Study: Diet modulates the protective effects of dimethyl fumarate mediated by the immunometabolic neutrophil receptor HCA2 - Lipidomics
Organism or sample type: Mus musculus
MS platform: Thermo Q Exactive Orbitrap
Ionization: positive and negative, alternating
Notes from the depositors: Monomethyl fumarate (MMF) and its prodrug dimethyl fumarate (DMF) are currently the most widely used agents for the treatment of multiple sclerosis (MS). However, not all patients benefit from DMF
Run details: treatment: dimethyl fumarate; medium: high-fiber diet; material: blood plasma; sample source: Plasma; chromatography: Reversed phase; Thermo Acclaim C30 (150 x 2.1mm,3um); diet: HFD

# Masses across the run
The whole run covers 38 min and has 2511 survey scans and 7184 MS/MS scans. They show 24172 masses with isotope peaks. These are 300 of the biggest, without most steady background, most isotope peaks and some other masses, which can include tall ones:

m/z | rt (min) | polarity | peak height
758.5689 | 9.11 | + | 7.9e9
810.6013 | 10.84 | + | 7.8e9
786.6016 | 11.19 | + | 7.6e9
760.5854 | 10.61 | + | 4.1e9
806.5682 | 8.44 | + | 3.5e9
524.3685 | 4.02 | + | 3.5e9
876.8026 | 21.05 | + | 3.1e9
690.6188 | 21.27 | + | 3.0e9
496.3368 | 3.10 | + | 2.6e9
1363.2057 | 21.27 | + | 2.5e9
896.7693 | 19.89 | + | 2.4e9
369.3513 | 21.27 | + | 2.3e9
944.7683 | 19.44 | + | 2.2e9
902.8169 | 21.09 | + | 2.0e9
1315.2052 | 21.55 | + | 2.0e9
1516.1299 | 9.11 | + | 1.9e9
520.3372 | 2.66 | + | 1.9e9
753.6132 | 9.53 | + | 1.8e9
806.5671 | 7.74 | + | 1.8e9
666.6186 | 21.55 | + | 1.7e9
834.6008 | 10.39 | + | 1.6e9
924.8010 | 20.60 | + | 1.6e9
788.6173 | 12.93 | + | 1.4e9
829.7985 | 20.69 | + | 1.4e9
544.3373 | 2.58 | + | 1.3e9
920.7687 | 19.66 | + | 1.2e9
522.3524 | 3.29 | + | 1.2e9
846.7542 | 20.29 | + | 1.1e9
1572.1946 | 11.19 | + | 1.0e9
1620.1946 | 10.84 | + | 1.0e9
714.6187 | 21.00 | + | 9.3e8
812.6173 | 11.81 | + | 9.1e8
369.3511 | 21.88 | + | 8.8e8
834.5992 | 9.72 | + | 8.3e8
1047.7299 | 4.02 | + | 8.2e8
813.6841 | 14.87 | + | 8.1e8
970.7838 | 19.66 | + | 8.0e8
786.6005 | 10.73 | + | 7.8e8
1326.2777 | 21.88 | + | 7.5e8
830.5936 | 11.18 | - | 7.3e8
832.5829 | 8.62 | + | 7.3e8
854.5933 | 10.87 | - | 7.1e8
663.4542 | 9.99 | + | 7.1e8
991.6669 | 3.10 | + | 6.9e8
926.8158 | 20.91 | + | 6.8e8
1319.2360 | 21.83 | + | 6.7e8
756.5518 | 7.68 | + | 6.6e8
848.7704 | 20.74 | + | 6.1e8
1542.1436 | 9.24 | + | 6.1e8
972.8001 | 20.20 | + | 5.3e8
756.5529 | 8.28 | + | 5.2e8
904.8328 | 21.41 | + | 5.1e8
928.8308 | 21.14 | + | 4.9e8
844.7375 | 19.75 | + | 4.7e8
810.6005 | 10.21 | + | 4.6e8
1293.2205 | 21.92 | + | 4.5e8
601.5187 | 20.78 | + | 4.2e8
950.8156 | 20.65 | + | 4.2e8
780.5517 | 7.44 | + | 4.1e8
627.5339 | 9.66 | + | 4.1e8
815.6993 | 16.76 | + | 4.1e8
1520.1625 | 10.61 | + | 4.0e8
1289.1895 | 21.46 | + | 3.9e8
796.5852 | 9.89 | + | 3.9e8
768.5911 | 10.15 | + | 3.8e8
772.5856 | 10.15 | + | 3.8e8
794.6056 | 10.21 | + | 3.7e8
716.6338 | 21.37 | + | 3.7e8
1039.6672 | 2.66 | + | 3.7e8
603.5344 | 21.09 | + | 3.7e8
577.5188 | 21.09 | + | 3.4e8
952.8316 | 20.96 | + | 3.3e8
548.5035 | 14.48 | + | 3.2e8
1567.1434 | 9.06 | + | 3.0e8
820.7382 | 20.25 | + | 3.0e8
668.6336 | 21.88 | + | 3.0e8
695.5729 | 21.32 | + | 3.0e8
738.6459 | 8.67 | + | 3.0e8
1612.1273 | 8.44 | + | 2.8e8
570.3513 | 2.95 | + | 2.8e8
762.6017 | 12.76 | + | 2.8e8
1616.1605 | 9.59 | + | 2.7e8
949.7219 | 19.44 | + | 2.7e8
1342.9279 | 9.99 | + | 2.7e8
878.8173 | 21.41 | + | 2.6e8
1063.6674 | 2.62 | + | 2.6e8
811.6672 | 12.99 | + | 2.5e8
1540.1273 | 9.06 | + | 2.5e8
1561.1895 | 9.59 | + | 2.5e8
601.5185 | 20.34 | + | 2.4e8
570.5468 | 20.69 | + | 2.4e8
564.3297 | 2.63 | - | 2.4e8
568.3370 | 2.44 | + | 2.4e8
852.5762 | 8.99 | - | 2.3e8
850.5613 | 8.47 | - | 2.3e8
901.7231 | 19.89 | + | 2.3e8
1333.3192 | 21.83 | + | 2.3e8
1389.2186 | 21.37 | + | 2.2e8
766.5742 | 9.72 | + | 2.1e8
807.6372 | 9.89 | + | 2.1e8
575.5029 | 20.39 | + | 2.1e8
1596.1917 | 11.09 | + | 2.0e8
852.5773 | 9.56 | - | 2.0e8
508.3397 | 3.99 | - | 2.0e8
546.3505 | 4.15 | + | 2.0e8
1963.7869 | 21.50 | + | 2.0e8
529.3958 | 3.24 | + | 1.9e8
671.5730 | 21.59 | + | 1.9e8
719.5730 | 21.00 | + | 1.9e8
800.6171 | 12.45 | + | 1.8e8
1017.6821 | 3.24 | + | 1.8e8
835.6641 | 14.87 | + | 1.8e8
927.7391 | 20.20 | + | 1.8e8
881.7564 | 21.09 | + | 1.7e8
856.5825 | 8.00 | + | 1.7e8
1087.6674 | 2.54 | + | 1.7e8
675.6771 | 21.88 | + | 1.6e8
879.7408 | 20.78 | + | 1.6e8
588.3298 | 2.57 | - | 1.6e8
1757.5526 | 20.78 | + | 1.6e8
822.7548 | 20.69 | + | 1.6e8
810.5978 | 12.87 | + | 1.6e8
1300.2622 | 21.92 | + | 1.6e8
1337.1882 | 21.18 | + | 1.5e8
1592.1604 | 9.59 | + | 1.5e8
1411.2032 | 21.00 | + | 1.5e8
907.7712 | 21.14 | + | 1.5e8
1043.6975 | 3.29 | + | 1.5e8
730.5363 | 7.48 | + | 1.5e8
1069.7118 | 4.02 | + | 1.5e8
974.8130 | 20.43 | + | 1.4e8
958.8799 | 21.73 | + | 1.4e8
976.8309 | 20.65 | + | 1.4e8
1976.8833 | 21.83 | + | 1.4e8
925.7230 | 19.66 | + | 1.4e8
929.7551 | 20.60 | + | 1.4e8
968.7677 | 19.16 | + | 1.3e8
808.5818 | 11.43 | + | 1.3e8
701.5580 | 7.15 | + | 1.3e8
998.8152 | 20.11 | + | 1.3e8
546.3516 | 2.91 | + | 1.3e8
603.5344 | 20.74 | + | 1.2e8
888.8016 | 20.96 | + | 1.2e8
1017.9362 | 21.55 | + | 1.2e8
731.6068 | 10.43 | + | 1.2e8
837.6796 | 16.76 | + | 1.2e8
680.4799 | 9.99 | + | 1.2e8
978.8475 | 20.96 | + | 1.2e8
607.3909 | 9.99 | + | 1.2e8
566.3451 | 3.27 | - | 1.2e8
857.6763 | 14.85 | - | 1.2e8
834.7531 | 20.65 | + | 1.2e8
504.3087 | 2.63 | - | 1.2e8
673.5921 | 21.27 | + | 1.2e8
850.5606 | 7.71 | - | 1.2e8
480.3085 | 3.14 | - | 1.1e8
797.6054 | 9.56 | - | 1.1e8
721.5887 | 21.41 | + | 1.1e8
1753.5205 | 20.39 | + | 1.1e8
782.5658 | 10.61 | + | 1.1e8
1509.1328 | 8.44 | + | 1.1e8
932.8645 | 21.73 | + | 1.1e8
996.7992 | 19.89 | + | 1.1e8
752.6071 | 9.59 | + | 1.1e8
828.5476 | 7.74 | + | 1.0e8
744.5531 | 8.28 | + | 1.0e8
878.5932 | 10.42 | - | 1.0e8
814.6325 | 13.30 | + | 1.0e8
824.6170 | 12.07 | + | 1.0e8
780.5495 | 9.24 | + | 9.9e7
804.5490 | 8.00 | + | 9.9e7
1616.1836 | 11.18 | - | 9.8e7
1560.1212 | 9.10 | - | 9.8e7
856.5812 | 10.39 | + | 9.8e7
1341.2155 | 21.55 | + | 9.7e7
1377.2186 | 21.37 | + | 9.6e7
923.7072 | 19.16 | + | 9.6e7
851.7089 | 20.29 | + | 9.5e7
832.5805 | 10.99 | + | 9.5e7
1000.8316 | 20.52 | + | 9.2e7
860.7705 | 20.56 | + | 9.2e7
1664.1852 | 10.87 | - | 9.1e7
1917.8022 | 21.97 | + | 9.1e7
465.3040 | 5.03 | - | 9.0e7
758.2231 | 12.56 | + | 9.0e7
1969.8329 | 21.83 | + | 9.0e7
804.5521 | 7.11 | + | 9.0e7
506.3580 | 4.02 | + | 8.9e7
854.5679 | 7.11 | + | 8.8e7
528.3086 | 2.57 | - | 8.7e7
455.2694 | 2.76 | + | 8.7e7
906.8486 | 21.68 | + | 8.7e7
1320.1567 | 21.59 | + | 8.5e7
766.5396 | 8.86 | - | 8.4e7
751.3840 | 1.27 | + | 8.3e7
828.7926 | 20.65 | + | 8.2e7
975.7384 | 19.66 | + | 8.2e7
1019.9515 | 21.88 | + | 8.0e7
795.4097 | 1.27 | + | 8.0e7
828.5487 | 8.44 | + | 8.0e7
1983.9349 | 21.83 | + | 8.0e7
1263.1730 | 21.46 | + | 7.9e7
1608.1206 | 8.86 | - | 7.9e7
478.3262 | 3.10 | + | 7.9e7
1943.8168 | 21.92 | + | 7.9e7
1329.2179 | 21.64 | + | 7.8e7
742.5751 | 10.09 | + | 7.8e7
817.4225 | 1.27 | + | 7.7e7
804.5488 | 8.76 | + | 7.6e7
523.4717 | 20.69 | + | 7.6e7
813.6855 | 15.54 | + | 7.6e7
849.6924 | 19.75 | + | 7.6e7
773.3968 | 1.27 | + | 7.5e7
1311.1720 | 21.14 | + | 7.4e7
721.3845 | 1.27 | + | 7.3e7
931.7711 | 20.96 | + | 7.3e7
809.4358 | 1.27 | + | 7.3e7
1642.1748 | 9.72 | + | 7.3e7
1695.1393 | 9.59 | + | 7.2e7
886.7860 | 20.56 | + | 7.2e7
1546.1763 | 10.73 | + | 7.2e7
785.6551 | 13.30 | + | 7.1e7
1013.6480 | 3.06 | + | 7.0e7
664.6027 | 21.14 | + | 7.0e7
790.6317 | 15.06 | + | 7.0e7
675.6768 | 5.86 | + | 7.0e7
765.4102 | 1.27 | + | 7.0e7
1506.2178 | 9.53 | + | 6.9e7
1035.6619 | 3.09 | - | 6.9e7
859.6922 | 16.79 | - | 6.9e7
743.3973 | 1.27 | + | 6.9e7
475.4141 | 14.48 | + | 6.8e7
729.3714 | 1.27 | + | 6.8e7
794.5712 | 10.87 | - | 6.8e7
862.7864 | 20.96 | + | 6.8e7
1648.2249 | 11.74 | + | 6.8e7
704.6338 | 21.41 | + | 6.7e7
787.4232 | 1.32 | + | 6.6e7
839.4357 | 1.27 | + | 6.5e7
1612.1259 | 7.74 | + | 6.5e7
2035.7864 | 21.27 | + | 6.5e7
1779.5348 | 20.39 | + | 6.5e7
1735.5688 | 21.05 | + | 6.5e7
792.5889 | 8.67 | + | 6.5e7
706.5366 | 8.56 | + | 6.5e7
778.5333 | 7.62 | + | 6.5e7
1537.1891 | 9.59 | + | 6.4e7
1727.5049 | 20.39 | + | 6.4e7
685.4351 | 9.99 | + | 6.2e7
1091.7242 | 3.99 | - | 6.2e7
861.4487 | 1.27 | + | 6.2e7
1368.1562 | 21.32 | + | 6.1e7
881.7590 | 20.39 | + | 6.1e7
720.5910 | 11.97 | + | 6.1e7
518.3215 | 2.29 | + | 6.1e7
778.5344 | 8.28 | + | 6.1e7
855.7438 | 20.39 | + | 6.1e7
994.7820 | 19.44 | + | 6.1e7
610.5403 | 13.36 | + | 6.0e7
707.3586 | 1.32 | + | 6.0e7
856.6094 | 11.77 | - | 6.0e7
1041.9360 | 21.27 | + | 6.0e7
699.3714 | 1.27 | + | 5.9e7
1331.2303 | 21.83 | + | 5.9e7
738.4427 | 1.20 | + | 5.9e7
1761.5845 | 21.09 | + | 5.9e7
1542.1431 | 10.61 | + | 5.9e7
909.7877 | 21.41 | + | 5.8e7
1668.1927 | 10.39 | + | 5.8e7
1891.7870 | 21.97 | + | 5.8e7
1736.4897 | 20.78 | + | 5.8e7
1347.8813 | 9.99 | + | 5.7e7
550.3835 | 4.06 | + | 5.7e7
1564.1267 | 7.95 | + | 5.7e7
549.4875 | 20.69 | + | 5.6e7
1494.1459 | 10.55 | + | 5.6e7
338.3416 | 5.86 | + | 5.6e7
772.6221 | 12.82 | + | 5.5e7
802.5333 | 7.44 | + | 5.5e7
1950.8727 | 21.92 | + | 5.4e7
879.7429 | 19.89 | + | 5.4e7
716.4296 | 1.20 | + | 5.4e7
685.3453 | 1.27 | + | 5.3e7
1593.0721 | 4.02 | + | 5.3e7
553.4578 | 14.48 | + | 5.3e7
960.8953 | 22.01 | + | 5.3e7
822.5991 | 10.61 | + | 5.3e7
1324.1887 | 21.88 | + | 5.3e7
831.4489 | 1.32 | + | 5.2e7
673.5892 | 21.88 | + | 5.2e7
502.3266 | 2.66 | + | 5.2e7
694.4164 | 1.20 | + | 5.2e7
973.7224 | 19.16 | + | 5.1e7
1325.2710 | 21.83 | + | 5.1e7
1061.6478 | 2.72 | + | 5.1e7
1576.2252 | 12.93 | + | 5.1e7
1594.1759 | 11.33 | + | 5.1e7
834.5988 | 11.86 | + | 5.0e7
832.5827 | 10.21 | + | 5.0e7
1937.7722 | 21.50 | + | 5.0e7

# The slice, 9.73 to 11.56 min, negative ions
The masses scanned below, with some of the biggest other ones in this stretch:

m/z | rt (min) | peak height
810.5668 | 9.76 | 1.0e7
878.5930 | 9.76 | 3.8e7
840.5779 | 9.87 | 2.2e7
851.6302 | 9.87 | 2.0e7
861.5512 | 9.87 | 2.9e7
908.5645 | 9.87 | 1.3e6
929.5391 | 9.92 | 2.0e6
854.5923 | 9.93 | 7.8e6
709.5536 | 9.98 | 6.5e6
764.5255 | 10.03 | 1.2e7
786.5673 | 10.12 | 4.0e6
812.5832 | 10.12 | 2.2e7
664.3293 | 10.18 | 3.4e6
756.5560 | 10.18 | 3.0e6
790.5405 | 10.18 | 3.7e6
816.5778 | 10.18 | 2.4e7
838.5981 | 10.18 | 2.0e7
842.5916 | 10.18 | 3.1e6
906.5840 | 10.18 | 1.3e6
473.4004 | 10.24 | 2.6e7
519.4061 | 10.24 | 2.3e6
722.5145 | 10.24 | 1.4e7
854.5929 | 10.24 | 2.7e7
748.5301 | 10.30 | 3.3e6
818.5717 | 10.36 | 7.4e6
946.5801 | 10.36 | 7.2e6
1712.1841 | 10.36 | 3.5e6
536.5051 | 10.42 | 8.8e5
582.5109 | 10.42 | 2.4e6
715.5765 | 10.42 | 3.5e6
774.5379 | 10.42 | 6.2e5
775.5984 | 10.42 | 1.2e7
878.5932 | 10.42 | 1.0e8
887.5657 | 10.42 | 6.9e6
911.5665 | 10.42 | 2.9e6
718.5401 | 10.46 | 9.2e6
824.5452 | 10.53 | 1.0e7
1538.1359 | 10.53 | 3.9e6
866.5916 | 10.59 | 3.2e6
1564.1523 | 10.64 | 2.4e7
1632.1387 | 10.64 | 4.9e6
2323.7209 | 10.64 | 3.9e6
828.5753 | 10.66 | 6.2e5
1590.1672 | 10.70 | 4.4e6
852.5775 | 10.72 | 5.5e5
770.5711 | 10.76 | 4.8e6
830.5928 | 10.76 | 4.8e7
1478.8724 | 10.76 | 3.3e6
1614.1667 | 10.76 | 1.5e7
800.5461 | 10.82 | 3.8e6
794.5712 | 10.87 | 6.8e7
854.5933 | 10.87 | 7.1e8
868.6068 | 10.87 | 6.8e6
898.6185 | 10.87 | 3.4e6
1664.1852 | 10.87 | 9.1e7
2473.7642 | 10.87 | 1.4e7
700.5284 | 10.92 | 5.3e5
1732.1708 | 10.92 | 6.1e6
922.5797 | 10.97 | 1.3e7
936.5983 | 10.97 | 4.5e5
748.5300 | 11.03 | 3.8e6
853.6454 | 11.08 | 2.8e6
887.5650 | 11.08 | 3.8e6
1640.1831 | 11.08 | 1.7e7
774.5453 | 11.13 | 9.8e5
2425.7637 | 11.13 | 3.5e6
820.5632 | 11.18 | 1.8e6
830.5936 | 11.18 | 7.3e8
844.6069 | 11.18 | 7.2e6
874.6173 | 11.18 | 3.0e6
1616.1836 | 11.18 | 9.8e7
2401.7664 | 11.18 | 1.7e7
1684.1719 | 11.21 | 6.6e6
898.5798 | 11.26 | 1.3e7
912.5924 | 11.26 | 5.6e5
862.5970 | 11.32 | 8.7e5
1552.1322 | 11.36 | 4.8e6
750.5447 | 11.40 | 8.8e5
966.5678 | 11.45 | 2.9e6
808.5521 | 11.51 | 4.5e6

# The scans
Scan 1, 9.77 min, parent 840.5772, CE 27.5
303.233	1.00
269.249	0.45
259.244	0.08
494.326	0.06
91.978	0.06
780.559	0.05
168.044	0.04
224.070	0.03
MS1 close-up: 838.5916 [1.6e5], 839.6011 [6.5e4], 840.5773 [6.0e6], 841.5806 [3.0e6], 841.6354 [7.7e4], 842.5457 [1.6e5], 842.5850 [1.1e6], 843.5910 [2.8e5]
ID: Fragments are those of a phosphatidylcholine. Mass fits PC 17:0_20:4, C45H82NO8P, as [M+HCOO]-. Double-bond positions are not determined.
Peak formulas, by exact mass:
780.559 = C44H79NO8P- (C2H4O2 lost)
494.326 = C24H49NO7P-
303.233 = C20H31O2-
269.249 = C17H33O2-
259.244 = C19H31-

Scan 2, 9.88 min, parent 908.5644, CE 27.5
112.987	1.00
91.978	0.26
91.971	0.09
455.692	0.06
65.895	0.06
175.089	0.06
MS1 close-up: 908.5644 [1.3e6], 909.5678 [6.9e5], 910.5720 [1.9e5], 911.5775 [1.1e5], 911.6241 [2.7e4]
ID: Comes out with scan 1, and the two masses fit one molecule, C45H82NO8P, as [M+HCOO]- there and [M+HCOO+HCOONa]- here. The ion is then C47H84NNaO12P-.
Peak formulas, by exact mass:
112.987 = C2H2NaO4-

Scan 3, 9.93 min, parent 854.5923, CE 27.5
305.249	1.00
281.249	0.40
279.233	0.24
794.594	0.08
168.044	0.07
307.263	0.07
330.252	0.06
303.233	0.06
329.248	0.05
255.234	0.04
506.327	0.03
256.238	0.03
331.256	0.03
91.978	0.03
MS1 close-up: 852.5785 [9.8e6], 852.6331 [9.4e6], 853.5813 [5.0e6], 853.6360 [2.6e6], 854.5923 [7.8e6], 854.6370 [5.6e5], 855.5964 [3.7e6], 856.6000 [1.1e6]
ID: Likely formula C46H84NO8P ([M+HCOO]-, ion C47H85NO10P-). (p = 0.97).
Peak formulas, by exact mass:
329.248 = C22H33O2-
307.263 = C20H35O2-
305.249 = C20H33O2-
303.233 = C20H31O2-
281.249 = C18H33O2-
279.233 = C18H31O2-
168.044 = C4H11NO4P-

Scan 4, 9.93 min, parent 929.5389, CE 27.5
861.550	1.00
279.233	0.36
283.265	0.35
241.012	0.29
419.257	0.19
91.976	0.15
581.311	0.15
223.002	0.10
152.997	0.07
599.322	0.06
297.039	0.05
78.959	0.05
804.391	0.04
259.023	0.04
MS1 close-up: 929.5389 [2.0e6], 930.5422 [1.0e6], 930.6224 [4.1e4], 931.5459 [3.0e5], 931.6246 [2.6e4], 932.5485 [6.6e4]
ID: [M-H+HCOONa]- of PI 36:2, C45H83O13P. This ion alone may not settle the call. (p = 0.93).
Peak formulas, by exact mass:
283.265 = C18H35O2-
78.959 = O3P-

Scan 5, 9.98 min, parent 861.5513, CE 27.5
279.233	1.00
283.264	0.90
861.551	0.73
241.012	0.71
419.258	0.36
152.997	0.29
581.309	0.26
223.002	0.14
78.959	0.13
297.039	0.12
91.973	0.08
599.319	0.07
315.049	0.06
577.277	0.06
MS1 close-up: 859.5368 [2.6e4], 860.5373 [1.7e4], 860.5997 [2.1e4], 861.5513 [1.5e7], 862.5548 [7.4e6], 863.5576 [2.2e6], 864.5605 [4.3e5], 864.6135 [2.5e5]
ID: Comes out with scan 4, and together they fit one molecule, C45H83O13P, as [M-H+HCOONa]- there and [M-H]- here. Lipid: PI 18:0_18:2 (C45H83O13P, [M-H]-).
Peak formulas, by exact mass:
861.551 = C45H82O13P- precursor
599.319 = C27H52O12P-
581.309 = C27H50O11P-
577.277 = C27H46O11P-
315.049 = C9H16O10P-
297.039 = C9H14O9P-
283.264 = C18H35O2-
279.233 = C18H31O2-
241.012 = C6H10O8P-
223.002 = C6H8O7P-
152.997 = C3H6O5P-
78.959 = O3P-

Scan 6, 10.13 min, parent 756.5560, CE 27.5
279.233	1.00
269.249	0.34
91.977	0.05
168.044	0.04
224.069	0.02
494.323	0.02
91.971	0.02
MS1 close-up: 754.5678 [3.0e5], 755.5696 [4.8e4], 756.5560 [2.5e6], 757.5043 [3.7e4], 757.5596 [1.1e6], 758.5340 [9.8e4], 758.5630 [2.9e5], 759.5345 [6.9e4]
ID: Ion formula C42H79NO8P-; adduct and structure open. (p = 0.99).
Peak formulas, by exact mass:
279.233 = C18H31O2-
269.249 = C17H33O2-
168.044 = C4H11NO4P-

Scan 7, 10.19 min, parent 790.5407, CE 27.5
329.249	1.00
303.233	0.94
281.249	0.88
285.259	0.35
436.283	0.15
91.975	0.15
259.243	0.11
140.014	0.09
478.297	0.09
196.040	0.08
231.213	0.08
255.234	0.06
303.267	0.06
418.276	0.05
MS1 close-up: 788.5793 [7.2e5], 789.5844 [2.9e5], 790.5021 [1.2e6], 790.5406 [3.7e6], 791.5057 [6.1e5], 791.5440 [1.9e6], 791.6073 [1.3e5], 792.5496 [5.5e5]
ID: The fragments point to phosphatidylethanolamine: PE 18:1_22:5, C45H78NO8P, [M-H]-. Double-bond positions are not determined.
Peak formulas, by exact mass:
478.297 = C23H45NO7P-
436.283 = C21H43NO6P-
329.249 = C22H33O2-
303.233 = C20H31O2-
285.259 = C21H33-
281.249 = C18H33O2-
259.243 = C19H31-
255.234 = C16H31O2-
231.213 = C17H27-

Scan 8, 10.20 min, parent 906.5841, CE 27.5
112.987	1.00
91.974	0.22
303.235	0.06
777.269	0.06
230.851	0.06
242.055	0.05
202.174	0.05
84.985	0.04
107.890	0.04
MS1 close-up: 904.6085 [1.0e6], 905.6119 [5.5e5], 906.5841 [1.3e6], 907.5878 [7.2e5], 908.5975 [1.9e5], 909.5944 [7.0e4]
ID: Ion formula C48H86NNaO11P-; adduct and structure open. This ion alone may not settle the call. (p = 0.98).
Peak formulas, by exact mass:
303.235 = C20H31O2-

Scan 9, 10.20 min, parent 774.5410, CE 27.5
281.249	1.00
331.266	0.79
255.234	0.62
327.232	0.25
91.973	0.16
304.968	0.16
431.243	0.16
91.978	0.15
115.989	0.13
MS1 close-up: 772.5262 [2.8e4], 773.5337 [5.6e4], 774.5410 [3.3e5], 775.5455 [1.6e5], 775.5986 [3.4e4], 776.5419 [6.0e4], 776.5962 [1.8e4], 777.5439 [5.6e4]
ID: Best ion formula, uncertain: C45H77NO7P-. A better scan would help confirm this. (p = 0.71).
Peak formulas, by exact mass:
331.266 = C22H35O2-
281.249 = C18H33O2-
255.234 = C16H31O2-

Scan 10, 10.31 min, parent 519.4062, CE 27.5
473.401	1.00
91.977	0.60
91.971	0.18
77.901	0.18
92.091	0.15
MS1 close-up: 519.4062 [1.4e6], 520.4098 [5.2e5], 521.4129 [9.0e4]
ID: Ion formula C32H55O5-; adduct and structure open. (p = 0.92).
Peak formulas, by exact mass:
473.401 = C31H53O3- (CH2O2 lost)

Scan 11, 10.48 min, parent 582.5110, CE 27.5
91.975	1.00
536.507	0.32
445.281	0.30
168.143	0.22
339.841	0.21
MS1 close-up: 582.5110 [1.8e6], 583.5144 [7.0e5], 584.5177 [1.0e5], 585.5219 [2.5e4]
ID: Ion formula C35H68NO5-; adduct and structure open. (p = 0.92).
Peak formulas, by exact mass:
536.507 = C34H66NO3- (CH2O2 lost)

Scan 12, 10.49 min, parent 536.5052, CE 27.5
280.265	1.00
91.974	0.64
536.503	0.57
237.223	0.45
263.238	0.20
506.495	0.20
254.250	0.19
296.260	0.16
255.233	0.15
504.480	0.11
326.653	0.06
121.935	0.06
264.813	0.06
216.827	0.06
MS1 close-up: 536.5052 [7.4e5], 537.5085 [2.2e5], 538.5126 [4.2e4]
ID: Comes out with scan 11, whose fragments include this mass, so it may be a piece broken off in the ion source. Going by this scan only: A weak lead: Cer 34:1;O2, C34H67NO3, [M-H]-. (p = 0.58).
Peak formulas, by exact mass:
536.503 = C34H66NO3- precursor
506.495 = C33H64NO2- (CH2O lost)
504.480 = C33H62NO2- (CH4O lost)
296.260 = C18H34NO2-
280.265 = C18H34NO-
263.238 = C18H31O-
255.233 = C16H31O2-
254.250 = C16H32NO-
237.223 = C16H29O-

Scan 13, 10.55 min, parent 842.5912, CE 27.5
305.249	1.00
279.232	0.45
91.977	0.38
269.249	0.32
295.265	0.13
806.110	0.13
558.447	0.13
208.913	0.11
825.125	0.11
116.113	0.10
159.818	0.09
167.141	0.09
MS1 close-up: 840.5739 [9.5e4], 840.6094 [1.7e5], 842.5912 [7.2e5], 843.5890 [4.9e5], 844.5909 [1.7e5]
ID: Ion formula C46H85NO10P-; adduct and structure open. (p = 0.97).
Peak formulas, by exact mass:
305.249 = C20H33O2-
295.265 = C19H35O2-
279.232 = C18H31O2-
269.249 = C17H33O2-

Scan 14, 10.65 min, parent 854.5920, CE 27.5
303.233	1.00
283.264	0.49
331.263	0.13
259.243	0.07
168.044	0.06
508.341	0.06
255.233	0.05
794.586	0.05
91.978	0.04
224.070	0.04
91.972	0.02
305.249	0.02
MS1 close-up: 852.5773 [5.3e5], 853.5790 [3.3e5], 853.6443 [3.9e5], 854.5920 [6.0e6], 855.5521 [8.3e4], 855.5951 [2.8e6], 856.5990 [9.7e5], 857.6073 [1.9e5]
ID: Ion formula C47H85NO10P-; adduct and structure open. (p = 0.99). Likely class: Glycerophospholipids.
Peak formulas, by exact mass:
508.341 = C25H51NO7P-
331.263 = C22H35O2-
303.233 = C20H31O2-
283.264 = C18H35O2-
259.243 = C19H31-
255.233 = C16H31O2-
168.044 = C4H11NO4P-

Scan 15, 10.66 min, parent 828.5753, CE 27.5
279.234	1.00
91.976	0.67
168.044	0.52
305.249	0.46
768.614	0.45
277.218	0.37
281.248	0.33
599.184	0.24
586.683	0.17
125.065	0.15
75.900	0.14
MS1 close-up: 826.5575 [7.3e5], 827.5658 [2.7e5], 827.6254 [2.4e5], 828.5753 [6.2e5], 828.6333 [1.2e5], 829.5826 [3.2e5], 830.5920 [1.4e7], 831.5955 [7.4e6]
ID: Ion formula C45H83NO10P-; adduct and structure open. (p = 0.97). Likely class: Glycerophospholipids.
Peak formulas, by exact mass:
305.249 = C20H33O2-
281.248 = C18H33O2-
279.234 = C18H31O2-
277.218 = C18H29O2-
168.044 = C4H11NO4P-

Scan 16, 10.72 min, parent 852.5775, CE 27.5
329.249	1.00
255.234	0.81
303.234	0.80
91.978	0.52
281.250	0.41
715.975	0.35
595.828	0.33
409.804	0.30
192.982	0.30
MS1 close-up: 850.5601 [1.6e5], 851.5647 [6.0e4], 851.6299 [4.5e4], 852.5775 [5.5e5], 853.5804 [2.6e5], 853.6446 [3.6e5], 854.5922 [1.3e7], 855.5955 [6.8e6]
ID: Probably PC 38:5, C46H82NO8P, as [M+HCOO]-. (p = 0.80).
Peak formulas, by exact mass:
329.249 = C22H33O2-
303.234 = C20H31O2-
281.250 = C18H33O2-
255.234 = C16H31O2-

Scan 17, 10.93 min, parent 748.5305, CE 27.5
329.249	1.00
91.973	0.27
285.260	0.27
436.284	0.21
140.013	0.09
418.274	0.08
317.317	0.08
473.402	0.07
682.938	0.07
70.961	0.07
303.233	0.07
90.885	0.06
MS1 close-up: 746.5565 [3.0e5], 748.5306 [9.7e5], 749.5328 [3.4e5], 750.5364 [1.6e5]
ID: Likely formula C43H76NO7P ([M-H]-, ion C43H75NO7P-). (p = 0.94).
Peak formulas, by exact mass:
473.402 = C31H53O3-
436.284 = C21H43NO6P-
418.274 = C21H41NO5P-
329.249 = C22H33O2-
303.233 = C20H31O2-
285.260 = C21H33-

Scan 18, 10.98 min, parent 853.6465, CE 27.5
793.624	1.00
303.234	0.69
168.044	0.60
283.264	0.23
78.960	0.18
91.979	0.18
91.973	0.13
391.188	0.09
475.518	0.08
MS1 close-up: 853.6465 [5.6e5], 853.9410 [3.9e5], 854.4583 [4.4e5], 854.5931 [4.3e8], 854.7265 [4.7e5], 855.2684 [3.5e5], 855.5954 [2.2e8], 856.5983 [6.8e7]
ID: Best ion formula, uncertain: C48H90N2O8P-. (p = 0.65).
Peak formulas, by exact mass:
793.624 = C46H86N2O6P- (C2H4O2 lost)
303.234 = C20H31O2-
283.264 = C18H35O2-
168.044 = C4H11NO4P-
78.960 = O3P-

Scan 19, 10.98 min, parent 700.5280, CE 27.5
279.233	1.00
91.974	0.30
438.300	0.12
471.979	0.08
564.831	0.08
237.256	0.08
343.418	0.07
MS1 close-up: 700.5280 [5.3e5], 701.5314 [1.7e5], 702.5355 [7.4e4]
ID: Likely formula C39H76NO7P ([M-H]-, ion C39H75NO7P-). (p = 0.97). Likely class: Glycerophospholipids.
Peak formulas, by exact mass:
438.300 = C21H45NO6P-
279.233 = C18H31O2-

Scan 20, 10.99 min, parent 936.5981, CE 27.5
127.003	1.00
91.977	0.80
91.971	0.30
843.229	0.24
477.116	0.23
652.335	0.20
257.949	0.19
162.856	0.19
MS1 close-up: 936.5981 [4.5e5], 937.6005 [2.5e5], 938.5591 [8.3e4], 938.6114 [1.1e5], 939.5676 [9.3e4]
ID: Best ion formula, uncertain: C49H88NNaO12P-. This ion alone may not settle the call.

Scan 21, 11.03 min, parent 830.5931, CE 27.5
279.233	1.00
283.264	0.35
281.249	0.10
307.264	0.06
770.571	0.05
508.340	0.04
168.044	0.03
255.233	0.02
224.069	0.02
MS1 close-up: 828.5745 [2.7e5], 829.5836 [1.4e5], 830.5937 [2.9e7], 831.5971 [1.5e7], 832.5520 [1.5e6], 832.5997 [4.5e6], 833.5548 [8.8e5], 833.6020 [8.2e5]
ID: phosphatidylcholine; PC 18:0_18:2; C44H84NO8P; [M+HCOO]-. Double-bond positions are not determined.
Peak formulas, by exact mass:
770.571 = C43H81NO8P- (C2H4O2 lost)
508.340 = C25H51NO7P-
307.264 = C20H35O2-
283.264 = C18H35O2-
281.249 = C18H33O2-
279.233 = C18H31O2-

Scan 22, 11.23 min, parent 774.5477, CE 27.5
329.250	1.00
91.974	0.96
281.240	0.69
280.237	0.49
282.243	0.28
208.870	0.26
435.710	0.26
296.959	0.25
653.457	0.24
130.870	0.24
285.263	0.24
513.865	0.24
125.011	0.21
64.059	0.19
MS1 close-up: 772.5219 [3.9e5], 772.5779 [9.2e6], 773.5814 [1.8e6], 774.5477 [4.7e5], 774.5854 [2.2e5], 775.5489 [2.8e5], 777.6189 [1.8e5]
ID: Best ion formula, uncertain: C45H77NO7P-. A better scan would help confirm this.

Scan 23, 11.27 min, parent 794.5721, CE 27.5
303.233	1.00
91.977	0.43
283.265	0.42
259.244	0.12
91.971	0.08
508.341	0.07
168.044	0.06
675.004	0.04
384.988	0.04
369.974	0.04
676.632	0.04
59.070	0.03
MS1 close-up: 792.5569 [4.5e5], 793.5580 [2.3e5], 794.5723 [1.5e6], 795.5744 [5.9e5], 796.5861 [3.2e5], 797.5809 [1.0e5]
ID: Likely formula C45H82NO8P ([M-H]-, ion C45H81NO8P-). (p = 0.94).
Peak formulas, by exact mass:
508.341 = C25H51NO7P-
303.233 = C20H31O2-
283.265 = C18H35O2-
259.244 = C19H31-
168.044 = C4H11NO4P-

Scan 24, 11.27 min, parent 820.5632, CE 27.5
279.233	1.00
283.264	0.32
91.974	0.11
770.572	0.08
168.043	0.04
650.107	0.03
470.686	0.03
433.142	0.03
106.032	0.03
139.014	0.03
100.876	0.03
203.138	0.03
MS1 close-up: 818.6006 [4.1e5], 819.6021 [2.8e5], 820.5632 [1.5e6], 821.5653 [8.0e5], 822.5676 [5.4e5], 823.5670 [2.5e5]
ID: This mass peaks at the same time as that of scan 21, and the two masses fit one molecule, C44H84NO8P, as [M+HCOO]- there and [M+Cl]- here. The ion is then C44H84ClNO8P-.
Peak formulas, by exact mass:
283.264 = C18H35O2-
279.233 = C18H31O2-

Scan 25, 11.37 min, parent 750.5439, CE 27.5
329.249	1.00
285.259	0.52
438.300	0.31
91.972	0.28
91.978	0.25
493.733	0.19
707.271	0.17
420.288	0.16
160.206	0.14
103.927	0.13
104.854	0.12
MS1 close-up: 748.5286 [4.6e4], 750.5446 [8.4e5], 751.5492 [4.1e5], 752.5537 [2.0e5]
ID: Likely formula C43H78NO7P ([M-H]-, ion C43H77NO7P-). A better scan would help confirm this. (p = 0.93).
Peak formulas, by exact mass:
438.300 = C21H45NO6P-
420.288 = C21H43NO5P-
329.249 = C22H33O2-
285.259 = C21H33-

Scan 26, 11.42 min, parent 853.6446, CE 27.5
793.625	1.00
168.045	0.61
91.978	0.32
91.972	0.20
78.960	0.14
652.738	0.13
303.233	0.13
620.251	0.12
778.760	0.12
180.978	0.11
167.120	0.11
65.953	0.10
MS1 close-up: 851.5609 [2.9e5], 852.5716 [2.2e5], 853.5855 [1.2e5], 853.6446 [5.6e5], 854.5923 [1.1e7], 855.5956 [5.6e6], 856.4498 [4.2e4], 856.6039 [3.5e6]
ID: Probably SM 42:4;O2, C47H89N2O6P, as [M+HCOO]-. (p = 0.84).
Peak formulas, by exact mass:
793.625 = C46H86N2O6P- (C2H4O2 lost)
303.233 = C20H31O2-
168.045 = C4H11NO4P-
78.960 = O3P-

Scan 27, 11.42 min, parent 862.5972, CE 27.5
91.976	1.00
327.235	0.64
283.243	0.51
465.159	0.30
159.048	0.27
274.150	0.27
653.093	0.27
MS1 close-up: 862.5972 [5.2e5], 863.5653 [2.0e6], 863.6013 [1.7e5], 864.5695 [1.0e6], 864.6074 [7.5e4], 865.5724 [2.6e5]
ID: A weak lead: PC O-40:7, C48H84NO7P, [M+HCOO]-. (p = 0.60).
Peak formulas, by exact mass:
327.235 = C22H31O2-
283.243 = C21H31-

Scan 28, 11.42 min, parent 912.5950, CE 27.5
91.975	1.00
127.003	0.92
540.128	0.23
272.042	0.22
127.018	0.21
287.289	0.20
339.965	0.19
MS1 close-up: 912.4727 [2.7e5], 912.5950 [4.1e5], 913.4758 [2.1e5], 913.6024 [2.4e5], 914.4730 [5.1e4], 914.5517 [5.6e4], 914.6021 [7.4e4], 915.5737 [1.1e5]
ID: Best ion formula, uncertain: C47H88NNaO12P-. This ion alone may not settle the call. (p = 0.80).
Peak formulas, by exact mass:
272.042 = C10H10NO8-
127.003 = C3H4NaO4-

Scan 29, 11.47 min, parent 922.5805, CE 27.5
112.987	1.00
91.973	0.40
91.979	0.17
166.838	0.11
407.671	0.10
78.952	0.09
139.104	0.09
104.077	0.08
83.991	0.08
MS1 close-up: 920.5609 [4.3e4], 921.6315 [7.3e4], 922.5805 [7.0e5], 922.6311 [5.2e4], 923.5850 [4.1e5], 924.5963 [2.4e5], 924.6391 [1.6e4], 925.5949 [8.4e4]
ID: Best ion formula, uncertain: C48H86NNaO12P-. This ion alone may not settle the call. (p = 0.78)

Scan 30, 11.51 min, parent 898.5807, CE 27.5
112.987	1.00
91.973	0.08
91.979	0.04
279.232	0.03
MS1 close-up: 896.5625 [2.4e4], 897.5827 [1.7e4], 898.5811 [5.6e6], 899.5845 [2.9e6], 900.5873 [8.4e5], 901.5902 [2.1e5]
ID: This mass peaks at the same time as that of scan 21, and together they fit one molecule, C44H84NO8P, as [M+HCOO]- there and [M+HCOO+HCOONa]- here. That would make the ion C46H86NNaO12P-.

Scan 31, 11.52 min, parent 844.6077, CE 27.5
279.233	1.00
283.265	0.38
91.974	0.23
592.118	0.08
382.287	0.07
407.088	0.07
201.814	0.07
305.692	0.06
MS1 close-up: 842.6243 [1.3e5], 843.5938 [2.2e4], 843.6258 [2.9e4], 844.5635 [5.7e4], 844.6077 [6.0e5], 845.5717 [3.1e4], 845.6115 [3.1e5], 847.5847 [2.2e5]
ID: Ion formula C46H87NO10P-; adduct and structure open. (p = 1.00). Likely class: Glycerophospholipids.
Peak formulas, by exact mass:
283.265 = C18H35O2-
279.233 = C18H31O2-

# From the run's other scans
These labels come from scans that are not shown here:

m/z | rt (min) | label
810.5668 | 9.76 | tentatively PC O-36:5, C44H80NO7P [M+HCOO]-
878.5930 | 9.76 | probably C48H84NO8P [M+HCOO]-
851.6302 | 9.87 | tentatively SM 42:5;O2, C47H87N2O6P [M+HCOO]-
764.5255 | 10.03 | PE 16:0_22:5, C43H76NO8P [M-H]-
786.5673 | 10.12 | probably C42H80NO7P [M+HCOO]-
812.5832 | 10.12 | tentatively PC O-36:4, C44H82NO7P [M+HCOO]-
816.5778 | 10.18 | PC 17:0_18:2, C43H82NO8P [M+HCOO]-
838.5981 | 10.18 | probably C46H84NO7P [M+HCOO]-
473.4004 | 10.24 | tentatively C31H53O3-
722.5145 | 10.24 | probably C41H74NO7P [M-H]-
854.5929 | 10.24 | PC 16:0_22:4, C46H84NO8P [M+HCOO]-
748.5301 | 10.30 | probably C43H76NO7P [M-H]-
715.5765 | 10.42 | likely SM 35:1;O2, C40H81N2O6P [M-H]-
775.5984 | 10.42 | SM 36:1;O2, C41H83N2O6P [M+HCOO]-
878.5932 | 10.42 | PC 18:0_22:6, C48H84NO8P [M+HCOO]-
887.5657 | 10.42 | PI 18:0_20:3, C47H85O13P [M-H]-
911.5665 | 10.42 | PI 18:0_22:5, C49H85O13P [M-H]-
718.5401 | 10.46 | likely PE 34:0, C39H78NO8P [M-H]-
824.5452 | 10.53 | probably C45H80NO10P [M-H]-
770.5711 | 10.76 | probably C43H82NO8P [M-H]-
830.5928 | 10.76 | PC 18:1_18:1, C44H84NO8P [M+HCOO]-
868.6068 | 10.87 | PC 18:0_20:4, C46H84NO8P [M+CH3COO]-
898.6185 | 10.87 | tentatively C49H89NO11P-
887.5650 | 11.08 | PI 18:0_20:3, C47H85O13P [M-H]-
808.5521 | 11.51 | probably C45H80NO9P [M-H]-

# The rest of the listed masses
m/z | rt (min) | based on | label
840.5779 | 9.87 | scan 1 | PC 17:0_20:4, C45H82NO8P [M+HCOO]-
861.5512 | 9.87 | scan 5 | PI 18:0_18:2, C45H83O13P [M-H]-
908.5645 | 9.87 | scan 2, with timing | probably [M+HCOO+HCOONa]- of the molecule that gives 840.5779 (PC 17:0_20:4)
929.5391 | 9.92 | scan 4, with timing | probably [M-H+HCOONa]- of the molecule that gives 861.5512 (PI 18:0_18:2)
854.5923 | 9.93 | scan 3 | probably C46H84NO8P [M+HCOO]-
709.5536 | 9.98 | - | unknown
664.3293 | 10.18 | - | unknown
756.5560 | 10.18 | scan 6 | C42H79NO8P-
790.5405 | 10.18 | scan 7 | PE 18:1_22:5, C45H78NO8P [M-H]-
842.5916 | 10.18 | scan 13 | C46H85NO10P-
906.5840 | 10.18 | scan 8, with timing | probably [M+HCOO+HCOONa]- of the molecule that gives 838.5981 (C46H84NO7P)
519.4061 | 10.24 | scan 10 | C32H55O5-
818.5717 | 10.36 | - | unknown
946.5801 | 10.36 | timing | probably [M+HCOO+HCOONa]- of the molecule that gives 878.5932 (PC 18:0_22:6)
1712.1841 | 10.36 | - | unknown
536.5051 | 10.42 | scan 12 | tentatively Cer 34:1;O2, C34H67NO3 [M-H]-
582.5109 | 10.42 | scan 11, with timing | probably [M+HCOO]- of the molecule that gives 536.5051 (tentatively Cer 34:1;O2)
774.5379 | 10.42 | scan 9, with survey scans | probably an isotope peak of 773.5353, and not the ion that its scan alone suggests
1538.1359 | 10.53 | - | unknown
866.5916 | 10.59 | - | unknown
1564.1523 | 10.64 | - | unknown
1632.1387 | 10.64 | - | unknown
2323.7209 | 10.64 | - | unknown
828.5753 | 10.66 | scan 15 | C45H83NO10P-
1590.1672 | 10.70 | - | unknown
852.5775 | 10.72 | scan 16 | likely PC 38:5, C46H82NO8P [M+HCOO]-
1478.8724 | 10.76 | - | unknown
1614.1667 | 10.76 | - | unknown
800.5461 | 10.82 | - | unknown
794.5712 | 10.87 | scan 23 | probably C45H82NO8P [M-H]-
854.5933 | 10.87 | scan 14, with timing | probably [M+HCOO]- of the molecule that gives 868.6068 (PC 18:0_20:4)
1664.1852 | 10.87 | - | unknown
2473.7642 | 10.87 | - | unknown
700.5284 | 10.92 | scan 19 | probably C39H76NO7P [M-H]-
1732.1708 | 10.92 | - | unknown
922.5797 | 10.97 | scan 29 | tentatively C48H86NNaO12P-
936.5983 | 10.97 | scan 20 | tentatively C49H88NNaO12P-
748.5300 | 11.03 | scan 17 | probably C43H76NO7P [M-H]-
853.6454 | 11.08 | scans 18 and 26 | likely SM 42:4;O2, C47H89N2O6P [M+HCOO]-
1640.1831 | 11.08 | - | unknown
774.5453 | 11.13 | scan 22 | tentatively C45H77NO7P-
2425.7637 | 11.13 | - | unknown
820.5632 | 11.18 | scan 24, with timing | probably [M+Cl]- of the molecule that gives 830.5936 (PC 18:0_18:2)
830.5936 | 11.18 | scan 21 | PC 18:0_18:2, C44H84NO8P [M+HCOO]-
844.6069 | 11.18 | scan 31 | C46H87NO10P-
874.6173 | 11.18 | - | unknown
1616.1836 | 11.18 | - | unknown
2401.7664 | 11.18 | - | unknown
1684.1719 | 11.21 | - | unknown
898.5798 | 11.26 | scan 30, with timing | probably [M+HCOO+HCOONa]- of the molecule that gives 830.5936 (PC 18:0_18:2)
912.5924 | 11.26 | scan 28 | tentatively C47H88NNaO12P-
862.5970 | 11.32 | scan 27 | tentatively PC O-40:7, C48H84NO7P [M+HCOO]-
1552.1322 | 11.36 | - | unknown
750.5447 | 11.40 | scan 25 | probably C43H78NO7P [M-H]-
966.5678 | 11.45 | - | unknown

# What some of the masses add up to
- At 9.87 min, 2 masses probably come from one molecule, PI 18:0_18:2 (C45H83O13P): 861.5512 [M-H]- and 929.5391 [M-H+HCOONa]-.
- At 9.87 min, 2 masses probably come from one molecule, PC 17:0_20:4 (C45H82NO8P): 840.5779 [M+HCOO]- and 908.5645 [M+HCOO+HCOONa]-.
- At 10.18 min, 2 masses probably come from one molecule, C46H84NO7P: 838.5981 [M+HCOO]- and 906.5840 [M+HCOO+HCOONa]-.
- At 10.42 min, 2 masses probably come from one molecule, PC 18:0_22:6 (C48H84NO8P): 878.5932 [M+HCOO]- and 946.5801 [M+HCOO+HCOONa]-.
- At 10.42 min, 2 masses probably come from one molecule, tentatively Cer 34:1;O2 (C34H67NO3): 536.5051 [M-H]- and 582.5109 [M+HCOO]-.
- At 10.87 min, 2 masses probably come from one molecule, PC 18:0_20:4 (C46H84NO8P): 868.6068 [M+CH3COO]- and 854.5933 [M+HCOO]-.
- At 11.18 min, 3 masses probably come from one molecule, PC 18:0_18:2 (C44H84NO8P): 830.5936 [M+HCOO]-, 820.5632 [M+Cl]- and 898.5798 [M+HCOO+HCOONa]-.